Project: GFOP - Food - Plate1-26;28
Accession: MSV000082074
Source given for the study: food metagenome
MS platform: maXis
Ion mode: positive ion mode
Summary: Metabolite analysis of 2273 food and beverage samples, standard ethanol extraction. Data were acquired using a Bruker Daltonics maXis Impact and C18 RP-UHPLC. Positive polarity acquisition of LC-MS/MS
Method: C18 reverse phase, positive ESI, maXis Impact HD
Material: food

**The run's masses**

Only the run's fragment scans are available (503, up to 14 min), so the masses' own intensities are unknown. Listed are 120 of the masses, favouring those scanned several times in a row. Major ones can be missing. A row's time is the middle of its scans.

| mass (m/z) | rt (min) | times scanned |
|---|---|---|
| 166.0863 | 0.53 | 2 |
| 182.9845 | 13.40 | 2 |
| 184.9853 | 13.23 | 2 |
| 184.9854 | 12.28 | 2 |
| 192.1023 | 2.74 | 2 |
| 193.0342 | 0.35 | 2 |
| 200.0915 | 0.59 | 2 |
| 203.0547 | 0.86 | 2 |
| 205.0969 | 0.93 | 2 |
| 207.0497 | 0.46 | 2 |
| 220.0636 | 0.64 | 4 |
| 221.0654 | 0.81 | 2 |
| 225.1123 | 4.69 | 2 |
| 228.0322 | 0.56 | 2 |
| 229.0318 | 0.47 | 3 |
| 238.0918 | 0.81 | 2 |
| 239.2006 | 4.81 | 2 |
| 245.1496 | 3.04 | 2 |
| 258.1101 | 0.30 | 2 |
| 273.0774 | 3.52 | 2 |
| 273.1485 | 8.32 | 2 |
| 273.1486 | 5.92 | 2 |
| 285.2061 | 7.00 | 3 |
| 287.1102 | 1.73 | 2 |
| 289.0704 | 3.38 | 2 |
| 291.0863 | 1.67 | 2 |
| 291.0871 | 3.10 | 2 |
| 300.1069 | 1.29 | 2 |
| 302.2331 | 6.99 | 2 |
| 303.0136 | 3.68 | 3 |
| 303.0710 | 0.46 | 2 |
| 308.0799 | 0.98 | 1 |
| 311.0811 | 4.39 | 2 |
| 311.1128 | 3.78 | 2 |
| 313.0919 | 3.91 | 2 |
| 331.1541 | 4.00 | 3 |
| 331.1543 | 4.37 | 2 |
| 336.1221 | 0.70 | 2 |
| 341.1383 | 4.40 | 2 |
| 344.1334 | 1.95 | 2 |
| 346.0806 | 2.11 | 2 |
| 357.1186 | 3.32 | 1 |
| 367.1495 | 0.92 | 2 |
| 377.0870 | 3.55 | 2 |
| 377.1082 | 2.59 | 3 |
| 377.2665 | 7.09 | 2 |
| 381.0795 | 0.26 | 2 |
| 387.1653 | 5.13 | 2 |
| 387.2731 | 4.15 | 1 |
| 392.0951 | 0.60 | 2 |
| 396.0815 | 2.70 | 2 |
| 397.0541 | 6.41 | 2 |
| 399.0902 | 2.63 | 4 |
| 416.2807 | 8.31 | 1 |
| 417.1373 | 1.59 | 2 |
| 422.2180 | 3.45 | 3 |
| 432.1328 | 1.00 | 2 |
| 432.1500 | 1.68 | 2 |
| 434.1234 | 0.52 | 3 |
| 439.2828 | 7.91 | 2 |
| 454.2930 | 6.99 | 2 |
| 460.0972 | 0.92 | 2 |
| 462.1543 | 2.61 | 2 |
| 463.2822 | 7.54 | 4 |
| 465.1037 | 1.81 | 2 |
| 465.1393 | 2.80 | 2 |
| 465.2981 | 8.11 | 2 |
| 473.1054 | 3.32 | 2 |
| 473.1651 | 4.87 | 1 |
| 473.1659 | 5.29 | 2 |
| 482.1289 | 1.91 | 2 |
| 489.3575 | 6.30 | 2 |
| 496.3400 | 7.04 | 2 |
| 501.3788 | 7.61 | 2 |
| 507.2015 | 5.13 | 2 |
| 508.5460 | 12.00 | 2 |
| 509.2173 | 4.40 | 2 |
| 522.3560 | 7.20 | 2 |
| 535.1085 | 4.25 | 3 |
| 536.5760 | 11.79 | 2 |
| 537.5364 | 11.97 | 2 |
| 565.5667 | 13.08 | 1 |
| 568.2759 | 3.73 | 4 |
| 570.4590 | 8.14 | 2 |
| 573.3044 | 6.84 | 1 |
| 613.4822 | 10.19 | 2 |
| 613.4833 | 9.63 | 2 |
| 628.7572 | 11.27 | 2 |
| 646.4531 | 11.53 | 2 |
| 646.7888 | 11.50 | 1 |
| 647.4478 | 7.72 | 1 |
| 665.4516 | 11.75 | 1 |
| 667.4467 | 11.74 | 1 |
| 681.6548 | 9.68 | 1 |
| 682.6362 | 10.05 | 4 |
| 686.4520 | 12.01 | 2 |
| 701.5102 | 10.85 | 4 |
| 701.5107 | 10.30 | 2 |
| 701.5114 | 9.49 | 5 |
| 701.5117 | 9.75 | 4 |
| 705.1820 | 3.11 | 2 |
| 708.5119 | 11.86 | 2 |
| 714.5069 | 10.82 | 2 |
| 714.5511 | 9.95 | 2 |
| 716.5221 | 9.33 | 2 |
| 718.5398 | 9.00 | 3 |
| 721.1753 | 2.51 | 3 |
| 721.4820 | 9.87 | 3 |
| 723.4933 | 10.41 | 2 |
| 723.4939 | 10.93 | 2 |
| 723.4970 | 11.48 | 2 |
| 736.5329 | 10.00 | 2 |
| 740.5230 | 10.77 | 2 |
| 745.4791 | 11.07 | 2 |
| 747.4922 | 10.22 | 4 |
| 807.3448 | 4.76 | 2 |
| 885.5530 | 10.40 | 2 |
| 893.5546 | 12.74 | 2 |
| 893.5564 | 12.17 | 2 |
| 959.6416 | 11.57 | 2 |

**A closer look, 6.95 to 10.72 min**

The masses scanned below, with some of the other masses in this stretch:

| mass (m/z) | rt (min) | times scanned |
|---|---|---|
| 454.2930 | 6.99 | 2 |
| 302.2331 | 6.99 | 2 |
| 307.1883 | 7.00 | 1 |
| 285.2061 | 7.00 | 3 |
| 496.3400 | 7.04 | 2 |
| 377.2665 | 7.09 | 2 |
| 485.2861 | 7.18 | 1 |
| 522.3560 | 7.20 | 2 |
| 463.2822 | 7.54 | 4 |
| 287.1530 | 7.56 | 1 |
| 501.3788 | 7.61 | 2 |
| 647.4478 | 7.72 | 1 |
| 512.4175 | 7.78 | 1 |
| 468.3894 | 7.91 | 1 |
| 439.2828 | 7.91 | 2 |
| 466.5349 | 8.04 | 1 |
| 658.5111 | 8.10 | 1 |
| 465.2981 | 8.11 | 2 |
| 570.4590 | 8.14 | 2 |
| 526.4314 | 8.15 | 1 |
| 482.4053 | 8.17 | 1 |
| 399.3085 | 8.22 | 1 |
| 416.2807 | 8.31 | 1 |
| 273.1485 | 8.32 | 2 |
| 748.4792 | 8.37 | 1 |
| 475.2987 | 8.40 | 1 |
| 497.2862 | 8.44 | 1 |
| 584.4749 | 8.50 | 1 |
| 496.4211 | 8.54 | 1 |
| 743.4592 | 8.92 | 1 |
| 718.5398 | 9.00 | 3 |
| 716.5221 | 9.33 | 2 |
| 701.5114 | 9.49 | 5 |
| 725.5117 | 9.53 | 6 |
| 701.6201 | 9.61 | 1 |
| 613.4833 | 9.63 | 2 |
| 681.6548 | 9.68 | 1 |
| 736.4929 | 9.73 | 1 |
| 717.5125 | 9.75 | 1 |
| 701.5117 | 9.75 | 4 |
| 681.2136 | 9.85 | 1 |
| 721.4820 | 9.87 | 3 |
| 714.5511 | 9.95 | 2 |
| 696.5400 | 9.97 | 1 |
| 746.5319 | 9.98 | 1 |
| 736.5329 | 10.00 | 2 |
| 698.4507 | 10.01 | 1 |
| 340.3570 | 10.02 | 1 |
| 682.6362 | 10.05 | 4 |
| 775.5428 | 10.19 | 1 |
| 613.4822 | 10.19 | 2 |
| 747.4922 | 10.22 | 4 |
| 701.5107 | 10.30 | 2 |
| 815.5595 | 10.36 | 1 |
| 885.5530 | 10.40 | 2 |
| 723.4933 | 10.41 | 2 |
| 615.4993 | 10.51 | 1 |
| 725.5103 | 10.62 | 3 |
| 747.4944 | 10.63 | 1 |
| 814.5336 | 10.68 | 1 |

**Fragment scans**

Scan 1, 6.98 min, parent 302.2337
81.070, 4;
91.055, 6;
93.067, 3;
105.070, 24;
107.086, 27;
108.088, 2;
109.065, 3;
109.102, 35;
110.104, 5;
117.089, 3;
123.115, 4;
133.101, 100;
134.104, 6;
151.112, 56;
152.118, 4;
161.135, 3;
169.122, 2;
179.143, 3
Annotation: Likely formula C16H28O4 ([M+NH4]+, ion C16H32NO4+).
Peak assignments: 151.112: C10H15O+; 133.101: C10H13+; 109.102: C8H13+; 107.086: C8H11+; 105.070: C8H9+; 91.055: C7H7+; 81.070: C6H9+

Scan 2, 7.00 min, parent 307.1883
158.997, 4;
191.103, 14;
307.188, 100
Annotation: Elutes with scan 1, and the two masses fit one molecule, C16H28O4, as [M+NH4]+ there and [M+Na]+ here. So this ion is probably C16H28NaO4+.
Peak assignments: 307.188: C16H28NaO4+ precursor; 191.103: C10H16NaO2+

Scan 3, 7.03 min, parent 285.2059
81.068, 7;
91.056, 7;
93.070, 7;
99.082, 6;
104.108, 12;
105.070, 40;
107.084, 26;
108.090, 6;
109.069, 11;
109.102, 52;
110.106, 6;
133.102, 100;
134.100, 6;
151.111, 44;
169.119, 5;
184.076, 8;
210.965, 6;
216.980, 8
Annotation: Comes out with scan 1, and together they fit one molecule, C16H28O4, as [M+NH4]+ there and [M+H]+ here. The ion is then C16H29O4+.
Peak assignments: 151.111: C10H15O+; 133.102: C10H13+; 109.102: C8H13+; 105.070: C8H9+; 93.070: C7H9+

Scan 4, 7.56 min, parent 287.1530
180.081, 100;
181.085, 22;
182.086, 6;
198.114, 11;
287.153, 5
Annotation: Tentative composition C20H19N2+. This scan alone may not settle the call.
Peak assignments: 287.153: C20H19N2+ precursor; 198.114: C13H14N2+•; 180.081: C13H10N+

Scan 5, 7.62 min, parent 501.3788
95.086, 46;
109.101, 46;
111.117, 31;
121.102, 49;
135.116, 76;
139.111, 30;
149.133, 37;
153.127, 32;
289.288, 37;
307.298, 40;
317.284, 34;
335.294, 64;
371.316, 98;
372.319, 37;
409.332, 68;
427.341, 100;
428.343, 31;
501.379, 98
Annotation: Fragments with one fitting formula: 135.116 C10H15+, 121.102 C9H13+, 111.117 C8H15+, 109.101 C8H13+, 95.086 C7H11+. Tentative formulas, best first: C29H49N4O3+ 0.14. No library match.

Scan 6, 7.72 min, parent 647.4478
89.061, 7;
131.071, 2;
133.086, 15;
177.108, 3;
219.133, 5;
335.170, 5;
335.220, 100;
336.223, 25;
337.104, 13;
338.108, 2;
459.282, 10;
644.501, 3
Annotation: Ion formula C36H64NaO8+; adduct and structure open.
Peak assignments: 335.170: C15H27O8+

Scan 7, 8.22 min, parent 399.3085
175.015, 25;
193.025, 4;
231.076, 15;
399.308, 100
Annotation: Tentative composition C23H43O5+. May be an in-source fragment.

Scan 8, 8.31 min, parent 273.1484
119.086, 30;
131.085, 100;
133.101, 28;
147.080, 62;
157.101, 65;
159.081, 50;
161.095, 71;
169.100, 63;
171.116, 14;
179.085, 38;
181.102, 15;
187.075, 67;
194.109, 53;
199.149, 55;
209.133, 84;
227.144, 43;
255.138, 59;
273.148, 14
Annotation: Ion formula C17H21O3+; adduct and structure open.
Peak assignments: 273.148: C17H21O3+ precursor; 255.138: C17H19O2+ (H2O lost); 227.144: C16H19O+ (CH2O2 lost); 209.133: C16H17+ (CH2O2 + H2O lost); 199.149: C15H19+ (C2H2O3 lost); 194.109: C15H14+•; 187.075: C12H11O2+ (C5H10O lost); 179.085: C14H11+; 171.116: C13H15+; 169.100: C13H13+; 161.095: C11H13O+; 159.081: C11H11O+; 157.101: C12H13+; 147.080: C10H11O+; 133.101: C10H13+; 131.085: C10H11+; 119.086: C9H11+

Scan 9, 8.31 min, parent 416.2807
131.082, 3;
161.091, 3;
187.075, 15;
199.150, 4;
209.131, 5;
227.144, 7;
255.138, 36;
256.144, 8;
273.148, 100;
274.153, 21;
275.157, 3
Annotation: Tentative formulas, best first: C25H38NO4+ 0.45. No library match.

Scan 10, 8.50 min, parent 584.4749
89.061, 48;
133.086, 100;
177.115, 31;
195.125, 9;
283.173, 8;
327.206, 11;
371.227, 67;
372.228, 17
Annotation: Ion formula C30H66NO9+; adduct and structure open. Class: Organooxygen compounds.
Peak assignments: 371.227: C16H35O9+; 177.115: C11H15NO+•; 133.086: C6H13O3+; 89.061: C4H9O2+

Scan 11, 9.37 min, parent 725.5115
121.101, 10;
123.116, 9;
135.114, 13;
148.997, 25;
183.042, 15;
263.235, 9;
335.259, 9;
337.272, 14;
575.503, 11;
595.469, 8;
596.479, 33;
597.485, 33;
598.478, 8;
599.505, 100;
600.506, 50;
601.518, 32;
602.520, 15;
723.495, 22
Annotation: Tentatively CCCCCC=CCC=CCCCCCCCC(=O)OCC(COP(=O)(O)OCC)OC(=O)CCCCCCCC=CCC=CCCCCC or a related isomer (C41H73O8P, [M+H]+).
Peak assignments: 601.518: C39H69O4+; 599.505: C39H67O4+; 575.503: C37H67O4+; 337.272: C21H37O3+; 335.259: C21H35O3+; 183.042: C5H12O5P+; 123.116: C9H15+; 121.101: C9H13+

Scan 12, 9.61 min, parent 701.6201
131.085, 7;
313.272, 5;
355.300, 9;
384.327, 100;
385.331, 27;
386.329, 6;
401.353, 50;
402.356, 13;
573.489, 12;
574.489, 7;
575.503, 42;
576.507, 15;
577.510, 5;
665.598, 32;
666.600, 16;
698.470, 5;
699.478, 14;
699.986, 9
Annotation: Tentative composition C44H81N2O4+.
Peak assignments: 665.598: C44H77N2O2+ (2 H2O lost); 575.503: C37H67O4+; 573.489: C37H65O4+; 401.353: C26H45N2O+; 384.327: C26H42NO+; 355.300: C25H39O+; 313.272: C19H37O3+; 131.085: C10H11+
Chance of each structure for C44H80N2O4 [M+H]+: CCCCCCC(O)CCCCCCCCCCC(=O)NCc1cccc(CNC(=O)CCCCCCCCCCC(O)CCCCCC)c1, p=28%; CCCCCCC(O)CCCCCCCCCCC(=O)NCc1ccc(CNC(=O)CCCCCCCCCCC(O)CCCCCC)cc1, p=17%; CCCCCCCC(O)CCCCCCCCCC(=O)NCc1cccc(CNC(=O)CCCCCCCCCC(O)CCCCCCC)c1, p=3%; other, p=52%

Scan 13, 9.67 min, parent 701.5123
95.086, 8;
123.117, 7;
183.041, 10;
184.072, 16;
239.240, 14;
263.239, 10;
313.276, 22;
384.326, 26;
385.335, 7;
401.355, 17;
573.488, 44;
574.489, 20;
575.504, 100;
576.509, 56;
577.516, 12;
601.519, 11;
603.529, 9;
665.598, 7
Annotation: Tentatively 1-palmitoyl-2-linoleoyl-glycero-3-phosphoethanol, CCCCCC=CCC=CCCCCCCCC(=O)OC(COC(=O)CCCCCCCCCCCCCCC)COP(=O)(O)OCC or a related isomer (C39H73O8P, [M+H]+). Class: Glycerophospholipids.
Peak assignments: 601.519: C39H69O4+; 577.516: C37H69O4+; 576.509: C37H68O4+•; 575.504: C37H67O4+; 573.488: C37H65O4+; 183.041: C5H12O5P+; 123.117: C9H15+; 95.086: C7H11+

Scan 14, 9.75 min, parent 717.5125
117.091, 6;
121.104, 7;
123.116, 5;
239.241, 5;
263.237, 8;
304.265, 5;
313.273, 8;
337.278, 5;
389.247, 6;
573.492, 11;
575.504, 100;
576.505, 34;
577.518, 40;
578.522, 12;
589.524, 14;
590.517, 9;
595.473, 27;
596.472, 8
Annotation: Fragments with one fitting formula: 123.116 C9H15+, 117.091 C6H13O2+. Formula: undetermined. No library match.

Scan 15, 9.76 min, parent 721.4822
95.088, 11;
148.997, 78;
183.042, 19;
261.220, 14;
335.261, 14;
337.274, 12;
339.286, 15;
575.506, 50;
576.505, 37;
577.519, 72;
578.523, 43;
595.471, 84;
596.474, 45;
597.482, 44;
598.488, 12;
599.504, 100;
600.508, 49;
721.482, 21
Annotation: Tentative composition C39H71NaO8P+.
Peak assignments: 721.482: C39H71NaO8P+ precursor; 597.482: C37H66NaO4+; 577.519: C37H69O4+; 339.286: C19H40NaO3+; 337.274: C21H37O3+; 148.997: C2H7NaO4P+

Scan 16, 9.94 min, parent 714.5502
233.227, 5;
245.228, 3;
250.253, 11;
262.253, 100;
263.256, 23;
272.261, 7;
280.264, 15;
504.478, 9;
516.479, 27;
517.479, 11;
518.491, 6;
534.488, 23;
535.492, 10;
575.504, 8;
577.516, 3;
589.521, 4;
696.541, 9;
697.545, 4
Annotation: A weak lead: HexCer 34:2;O3, C40H75NO9, [M+H]+.
Peak assignments: 696.541: C40H74NO8+ (H2O lost); 589.521: C38H69O4+; 575.504: C37H67O4+; 534.488: C34H64NO3+; 518.491: C34H64NO2+; 516.479: C34H62NO2+; 504.478: C33H62NO2+; 280.264: C18H34NO+; 262.253: C18H32N+; 250.253: C17H32N+; 233.227: C17H29+

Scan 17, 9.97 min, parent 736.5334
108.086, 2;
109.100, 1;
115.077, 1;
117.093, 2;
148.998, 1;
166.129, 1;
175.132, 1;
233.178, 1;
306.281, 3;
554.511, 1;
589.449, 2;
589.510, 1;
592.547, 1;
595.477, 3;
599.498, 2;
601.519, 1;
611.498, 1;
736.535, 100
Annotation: Elutes with scan 16, and together they fit one molecule, C40H75NO9, as [M+H]+ there and [M+Na]+ here. Without that clue: Tentative composition C42H74NO9+. This scan alone may not settle the call.

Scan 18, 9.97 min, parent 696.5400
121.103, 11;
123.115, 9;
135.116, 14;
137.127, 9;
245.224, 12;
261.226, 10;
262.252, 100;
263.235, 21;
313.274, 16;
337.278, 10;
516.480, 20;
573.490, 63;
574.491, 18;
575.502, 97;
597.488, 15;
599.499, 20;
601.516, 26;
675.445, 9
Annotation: Likely formula C40H73NO8 ([M+H]+, ion C40H74NO8+). Class: Sphingolipids. This scan alone may not settle the call.
Peak assignments: 601.516: C39H69O4+ (CH5NO4 lost); 597.488: C39H65O4+; 575.502: C37H67O4+; 337.278: C24H35N+•; 313.274: C19H37O3+; 262.252: C18H32N+; 135.116: C10H15+

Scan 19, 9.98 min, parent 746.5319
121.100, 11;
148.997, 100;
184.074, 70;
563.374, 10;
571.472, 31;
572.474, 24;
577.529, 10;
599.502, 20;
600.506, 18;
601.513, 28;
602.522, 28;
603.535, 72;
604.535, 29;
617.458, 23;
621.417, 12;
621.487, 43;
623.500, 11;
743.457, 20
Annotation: Tentative composition C40H77NO9P+.
Peak assignments: 623.500: C34H72O7P+; 617.458: C37H64NO4P+•; 603.535: C39H71O4+; 599.502: C39H67O4+; 577.529: C34H74O4P+; 571.472: C37H63O4+; 184.074: C5H15NO4P+

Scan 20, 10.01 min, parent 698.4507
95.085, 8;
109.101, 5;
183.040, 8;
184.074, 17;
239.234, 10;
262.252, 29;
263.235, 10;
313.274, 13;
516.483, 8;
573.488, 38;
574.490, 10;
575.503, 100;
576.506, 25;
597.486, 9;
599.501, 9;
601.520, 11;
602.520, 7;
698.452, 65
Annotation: Fragments with one fitting formula: 109.101 C8H13+, 95.085 C7H11+. Formula: undetermined. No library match.

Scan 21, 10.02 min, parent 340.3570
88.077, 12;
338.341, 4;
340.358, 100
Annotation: Ion formula C22H46NO+; adduct and structure open. This scan alone may not settle the call.

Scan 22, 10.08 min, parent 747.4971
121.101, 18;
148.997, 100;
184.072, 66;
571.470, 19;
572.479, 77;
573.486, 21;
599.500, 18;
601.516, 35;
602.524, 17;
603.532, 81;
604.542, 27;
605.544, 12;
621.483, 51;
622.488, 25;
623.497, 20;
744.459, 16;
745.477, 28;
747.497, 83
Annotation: Fragments with one fitting formula: 121.101 C9H13+. Formula: undetermined. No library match.

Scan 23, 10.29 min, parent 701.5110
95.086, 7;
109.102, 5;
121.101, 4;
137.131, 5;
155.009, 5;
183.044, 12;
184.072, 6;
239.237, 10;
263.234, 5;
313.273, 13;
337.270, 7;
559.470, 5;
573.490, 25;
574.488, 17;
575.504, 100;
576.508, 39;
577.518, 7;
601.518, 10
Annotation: Tentatively 1-palmitoyl-2-linoleoyl-glycero-3-phosphoethanol, CCCCCC=CCC=CCCCCCCCC(=O)OC(COC(=O)CCCCCCCCCCCCCCC)COP(=O)(O)OCC or a related isomer (C39H73O8P, [M+H]+). Class: Glycerophospholipids.
Peak assignments: 601.518: C39H69O4+; 577.518: C37H69O4+; 575.504: C37H67O4+; 573.490: C37H65O4+; 559.470: C36H63O4+; 313.273: C19H37O3+; 239.237: C16H31O+; 183.044: C12H7O2+; 121.101: C9H13+; 109.102: C8H13+; 95.086: C7H11+

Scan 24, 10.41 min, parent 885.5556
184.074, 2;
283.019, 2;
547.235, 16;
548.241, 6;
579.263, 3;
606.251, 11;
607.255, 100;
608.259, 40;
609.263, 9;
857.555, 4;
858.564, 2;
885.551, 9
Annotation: Likely formula C55H72N4O6 ([M+H]+, ion C55H73N4O6+). Class: Tetrapyrroles and derivatives.
Peak assignments: 885.551: C55H73N4O6+ precursor; 607.255: C35H35N4O6+; 547.235: C33H31N4O4+

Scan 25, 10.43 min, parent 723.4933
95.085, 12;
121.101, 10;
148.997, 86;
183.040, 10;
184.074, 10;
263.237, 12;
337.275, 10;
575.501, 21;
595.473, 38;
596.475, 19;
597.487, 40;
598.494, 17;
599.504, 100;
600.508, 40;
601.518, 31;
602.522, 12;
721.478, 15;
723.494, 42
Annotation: Ion formula C39H73NaO8P+; adduct and structure open. Class: Glycerophospholipids. This ion alone may not settle the call.
Peak assignments: 723.494: C39H73NaO8P+ precursor; 601.518: C37H70NaO4+; 598.494: C37H67NaO4+•; 337.275: C21H37O3+; 263.237: C18H31O+; 148.997: C2H7NaO4P+; 121.101: C9H13+; 95.085: C7H11+

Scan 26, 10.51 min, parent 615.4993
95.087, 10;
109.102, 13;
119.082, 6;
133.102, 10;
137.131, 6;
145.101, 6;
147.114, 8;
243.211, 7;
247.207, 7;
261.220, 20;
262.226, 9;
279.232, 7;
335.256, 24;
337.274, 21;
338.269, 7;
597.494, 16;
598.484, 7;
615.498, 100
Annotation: Ion formula C39H67O5+; adduct and structure open.

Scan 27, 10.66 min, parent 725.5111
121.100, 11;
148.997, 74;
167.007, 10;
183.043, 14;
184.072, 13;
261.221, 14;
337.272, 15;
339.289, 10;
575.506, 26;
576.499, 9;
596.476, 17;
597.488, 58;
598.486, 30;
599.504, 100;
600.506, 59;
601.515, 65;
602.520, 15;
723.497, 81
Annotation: Ion formula C39H75NaO8P+; adduct and structure open. Class: Glycerophospholipids.
Peak assignments: 601.515: C37H70NaO4+; 339.289: C21H39O3+; 261.221: C18H29O+; 183.043: C12H7O2+; 167.007: C2H9NaO5P+; 148.997: C2H7NaO4P+; 121.100: C9H13+

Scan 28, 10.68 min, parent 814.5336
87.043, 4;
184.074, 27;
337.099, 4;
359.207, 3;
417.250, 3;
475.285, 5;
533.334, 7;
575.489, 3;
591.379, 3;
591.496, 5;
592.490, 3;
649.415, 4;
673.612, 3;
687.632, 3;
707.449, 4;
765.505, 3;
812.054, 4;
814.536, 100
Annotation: Tentative composition C45H78NNaO8P+. This ion alone may not settle the call.
Peak assignments: 814.536: C45H78NNaO8P+ precursor; 475.285: C27H42NO4P+•

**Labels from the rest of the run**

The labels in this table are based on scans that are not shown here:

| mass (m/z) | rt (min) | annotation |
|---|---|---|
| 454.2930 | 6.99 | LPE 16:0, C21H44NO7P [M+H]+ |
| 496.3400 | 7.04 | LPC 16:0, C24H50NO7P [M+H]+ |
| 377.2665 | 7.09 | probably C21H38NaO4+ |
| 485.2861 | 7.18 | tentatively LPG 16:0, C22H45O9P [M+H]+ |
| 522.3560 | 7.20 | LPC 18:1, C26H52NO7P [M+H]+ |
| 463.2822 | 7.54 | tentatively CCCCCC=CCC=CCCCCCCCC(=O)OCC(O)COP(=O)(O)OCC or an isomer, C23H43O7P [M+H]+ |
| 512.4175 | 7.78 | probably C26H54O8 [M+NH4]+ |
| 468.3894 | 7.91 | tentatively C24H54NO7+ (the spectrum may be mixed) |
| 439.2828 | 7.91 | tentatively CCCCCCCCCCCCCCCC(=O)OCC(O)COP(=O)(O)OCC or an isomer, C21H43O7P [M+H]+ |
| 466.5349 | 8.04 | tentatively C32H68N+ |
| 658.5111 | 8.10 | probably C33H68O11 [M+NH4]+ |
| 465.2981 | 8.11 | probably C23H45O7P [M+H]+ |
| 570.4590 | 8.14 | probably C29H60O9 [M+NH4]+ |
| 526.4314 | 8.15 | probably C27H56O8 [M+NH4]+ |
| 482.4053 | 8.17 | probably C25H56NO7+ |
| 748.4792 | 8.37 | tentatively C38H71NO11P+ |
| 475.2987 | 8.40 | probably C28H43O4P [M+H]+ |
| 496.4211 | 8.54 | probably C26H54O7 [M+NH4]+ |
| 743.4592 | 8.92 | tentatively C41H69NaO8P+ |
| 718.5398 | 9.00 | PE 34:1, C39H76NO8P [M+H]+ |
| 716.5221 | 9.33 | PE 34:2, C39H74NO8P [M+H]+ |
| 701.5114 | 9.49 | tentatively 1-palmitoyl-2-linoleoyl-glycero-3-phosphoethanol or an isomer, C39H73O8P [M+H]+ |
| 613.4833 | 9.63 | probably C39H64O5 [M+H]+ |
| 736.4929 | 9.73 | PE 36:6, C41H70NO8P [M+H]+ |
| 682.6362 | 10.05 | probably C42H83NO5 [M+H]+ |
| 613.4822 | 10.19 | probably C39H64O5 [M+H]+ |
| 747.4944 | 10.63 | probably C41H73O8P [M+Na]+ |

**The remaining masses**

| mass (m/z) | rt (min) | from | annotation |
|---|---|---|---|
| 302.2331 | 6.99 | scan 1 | probably C16H28O4 [M+NH4]+ |
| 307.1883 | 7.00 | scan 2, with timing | probably [M+Na]+ of the molecule that gives 302.2331 (C16H28O4) |
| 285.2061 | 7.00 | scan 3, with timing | probably [M+H]+ of the molecule that gives 302.2331 (C16H28O4) |
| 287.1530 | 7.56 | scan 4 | tentatively C20H19N2+ |
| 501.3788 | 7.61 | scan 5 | not assigned |
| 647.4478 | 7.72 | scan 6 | C36H64NaO8+ |
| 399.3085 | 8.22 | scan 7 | tentatively C23H43O5+ |
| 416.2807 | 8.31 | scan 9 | not assigned |
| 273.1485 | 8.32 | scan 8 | C17H21O3+ |
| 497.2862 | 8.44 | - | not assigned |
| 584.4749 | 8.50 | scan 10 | C30H66NO9+ |
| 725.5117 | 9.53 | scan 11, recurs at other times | tentatively CCCCCC=CCC=CCCCCCCCC(=O)OCC(COP(=O)(O)OCC)OC(=O)CCCCCCCC=CCC=CCCCCC or an isomer, C41H73O8P [M+H]+ (perhaps background, or a peak's tail) |
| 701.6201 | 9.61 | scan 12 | tentatively C44H81N2O4+ |
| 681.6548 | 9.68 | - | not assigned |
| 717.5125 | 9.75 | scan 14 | not assigned |
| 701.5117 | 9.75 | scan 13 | tentatively 1-palmitoyl-2-linoleoyl-glycero-3-phosphoethanol or an isomer, C39H73O8P [M+H]+ |
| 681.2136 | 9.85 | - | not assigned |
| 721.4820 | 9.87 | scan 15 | tentatively C39H71NaO8P+ |
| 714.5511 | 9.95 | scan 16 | tentatively HexCer 34:2;O3, C40H75NO9 [M+H]+ |
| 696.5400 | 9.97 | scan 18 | probably C40H73NO8 [M+H]+ |
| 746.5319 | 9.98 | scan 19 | tentatively C40H77NO9P+ |
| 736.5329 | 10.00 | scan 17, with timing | tentatively C42H74NO9+, though it may just be [M+Na]+ of the molecule that gives 714.5511 (tentatively HexCer 34:2;O3) |
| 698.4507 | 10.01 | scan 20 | not assigned |
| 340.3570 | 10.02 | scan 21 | probably C22H46NO+ |
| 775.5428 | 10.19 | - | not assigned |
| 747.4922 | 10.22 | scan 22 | not assigned |
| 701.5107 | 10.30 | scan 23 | tentatively 1-palmitoyl-2-linoleoyl-glycero-3-phosphoethanol or an isomer, C39H73O8P [M+H]+ |
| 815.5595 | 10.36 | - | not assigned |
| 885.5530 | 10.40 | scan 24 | probably C55H72N4O6 [M+H]+ |
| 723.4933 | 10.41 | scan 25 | probably C39H73NaO8P+ |
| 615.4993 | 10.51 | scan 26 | probably C39H67O5+ |
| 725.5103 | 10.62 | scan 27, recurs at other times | C39H75NaO8P+ (perhaps background, or a peak's tail) |
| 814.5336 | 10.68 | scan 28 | tentatively C45H78NNaO8P+ |

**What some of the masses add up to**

- At 6.99 min, 3 masses probably come from one molecule, C16H28O4: 302.2331 [M+NH4]+, 285.2061 [M+H]+ and 307.1883 [M+Na]+.